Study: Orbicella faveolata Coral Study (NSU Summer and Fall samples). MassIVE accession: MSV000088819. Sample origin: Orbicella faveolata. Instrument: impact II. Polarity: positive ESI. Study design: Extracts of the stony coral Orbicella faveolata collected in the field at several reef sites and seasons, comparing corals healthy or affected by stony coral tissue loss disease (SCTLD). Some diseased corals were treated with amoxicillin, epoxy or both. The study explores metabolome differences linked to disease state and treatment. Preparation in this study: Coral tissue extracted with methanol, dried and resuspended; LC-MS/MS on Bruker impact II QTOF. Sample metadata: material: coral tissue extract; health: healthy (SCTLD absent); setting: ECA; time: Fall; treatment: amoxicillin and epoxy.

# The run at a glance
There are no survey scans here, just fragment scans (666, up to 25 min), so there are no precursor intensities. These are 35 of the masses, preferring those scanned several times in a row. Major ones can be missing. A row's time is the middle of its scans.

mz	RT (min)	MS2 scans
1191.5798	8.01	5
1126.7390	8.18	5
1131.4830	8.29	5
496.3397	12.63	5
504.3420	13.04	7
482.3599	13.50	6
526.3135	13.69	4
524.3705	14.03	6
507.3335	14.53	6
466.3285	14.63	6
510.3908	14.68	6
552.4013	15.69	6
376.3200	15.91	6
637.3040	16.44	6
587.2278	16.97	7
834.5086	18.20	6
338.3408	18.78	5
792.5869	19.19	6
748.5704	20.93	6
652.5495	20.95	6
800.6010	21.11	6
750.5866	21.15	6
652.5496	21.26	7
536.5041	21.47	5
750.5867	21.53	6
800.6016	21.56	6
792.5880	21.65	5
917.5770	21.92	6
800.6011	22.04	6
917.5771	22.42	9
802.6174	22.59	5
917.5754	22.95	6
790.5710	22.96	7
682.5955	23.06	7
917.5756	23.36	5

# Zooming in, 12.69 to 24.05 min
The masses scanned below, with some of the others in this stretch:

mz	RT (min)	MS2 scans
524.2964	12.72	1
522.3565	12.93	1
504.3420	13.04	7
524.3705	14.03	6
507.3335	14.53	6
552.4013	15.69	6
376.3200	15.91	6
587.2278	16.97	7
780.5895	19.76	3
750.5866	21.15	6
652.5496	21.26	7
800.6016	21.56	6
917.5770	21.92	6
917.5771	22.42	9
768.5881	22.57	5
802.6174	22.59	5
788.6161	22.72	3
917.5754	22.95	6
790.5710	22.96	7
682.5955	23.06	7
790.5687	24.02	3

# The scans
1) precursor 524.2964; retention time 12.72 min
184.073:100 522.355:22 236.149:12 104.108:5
Composition C24H47NO9P+; not identified further. Confidence 0.94. Likely class: Glycerophospholipids.
Peak formulas, by exact mass:
- 236.149: C10H22NO5+
- 104.108: C5H14NO+

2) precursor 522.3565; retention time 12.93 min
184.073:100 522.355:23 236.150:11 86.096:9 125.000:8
Composition C26H53NO7P+; not identified further. Confidence 1.00. Likely class: Glycerophospholipids.
Peak formulas, by exact mass:
- 522.355: precursor
- 125.000: C2H6O4P+
- 86.096: C5H12N+

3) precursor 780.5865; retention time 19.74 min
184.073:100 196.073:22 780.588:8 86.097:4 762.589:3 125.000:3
Composition C45H83NO7P+; not identified further. Confidence 0.99.
Peak formulas, by exact mass:
- 780.588: precursor
- 196.073: C6H15NO4P+

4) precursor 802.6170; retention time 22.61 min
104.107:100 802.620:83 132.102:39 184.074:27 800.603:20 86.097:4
Ion C48H84NO8+, likely [M+H]+ of C48H83NO8; structure open. Confidence 0.95. Likely class: Glycerolipids.
Peak formulas, by exact mass:
- 802.620: precursor
- 132.102: C6H14NO2+
- 104.107: C5H14NO+

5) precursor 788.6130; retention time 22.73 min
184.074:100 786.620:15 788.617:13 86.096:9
Ion C44H87NO8P+, likely [M+H]+ of C44H86NO8P; structure open. Confidence 0.92. Likely class: Glycerophospholipids.
Peak formulas, by exact mass:
- 788.617: precursor
- 86.096: C5H12N+

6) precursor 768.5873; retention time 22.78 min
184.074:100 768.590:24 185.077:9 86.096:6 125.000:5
Level 3: PC O-36:4 | C44H82NO7P | [M+H]+. Sum composition; the individual chains are not resolved.
Peak formulas, by exact mass:
- 768.590: precursor
- 125.000: C2H6O4P+
- 86.096: C5H12N+

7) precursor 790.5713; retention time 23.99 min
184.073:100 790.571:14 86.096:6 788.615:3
Composition C44H82NNaO7P+; not identified further. Confidence 0.94. Likely class: Glycerophospholipids. Another ion of the same compound would help confirm this.
Peak formulas, by exact mass:
- 790.571: precursor
- 86.096: C5H12N+

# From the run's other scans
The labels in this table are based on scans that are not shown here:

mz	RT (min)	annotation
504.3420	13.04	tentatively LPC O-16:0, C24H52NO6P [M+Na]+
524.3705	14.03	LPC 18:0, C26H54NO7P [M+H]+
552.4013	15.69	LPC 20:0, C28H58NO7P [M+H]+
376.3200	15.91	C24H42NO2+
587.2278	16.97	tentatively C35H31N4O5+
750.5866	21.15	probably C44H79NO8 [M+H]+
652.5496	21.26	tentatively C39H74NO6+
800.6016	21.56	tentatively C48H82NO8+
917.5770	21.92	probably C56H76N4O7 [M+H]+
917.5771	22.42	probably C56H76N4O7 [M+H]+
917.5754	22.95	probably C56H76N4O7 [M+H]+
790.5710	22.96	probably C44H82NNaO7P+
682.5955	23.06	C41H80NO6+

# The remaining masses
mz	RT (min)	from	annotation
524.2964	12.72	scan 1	C24H47NO9P+
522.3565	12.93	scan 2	C26H53NO7P+
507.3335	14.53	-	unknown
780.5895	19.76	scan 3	C45H83NO7P+
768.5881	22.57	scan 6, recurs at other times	PC O-36:4, C44H82NO7P [M+H]+ (perhaps background, or a peak's tail)
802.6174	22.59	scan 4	probably C48H83NO8 [M+H]+
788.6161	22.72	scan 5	probably C44H86NO8P [M+H]+
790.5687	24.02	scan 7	probably C44H82NNaO7P+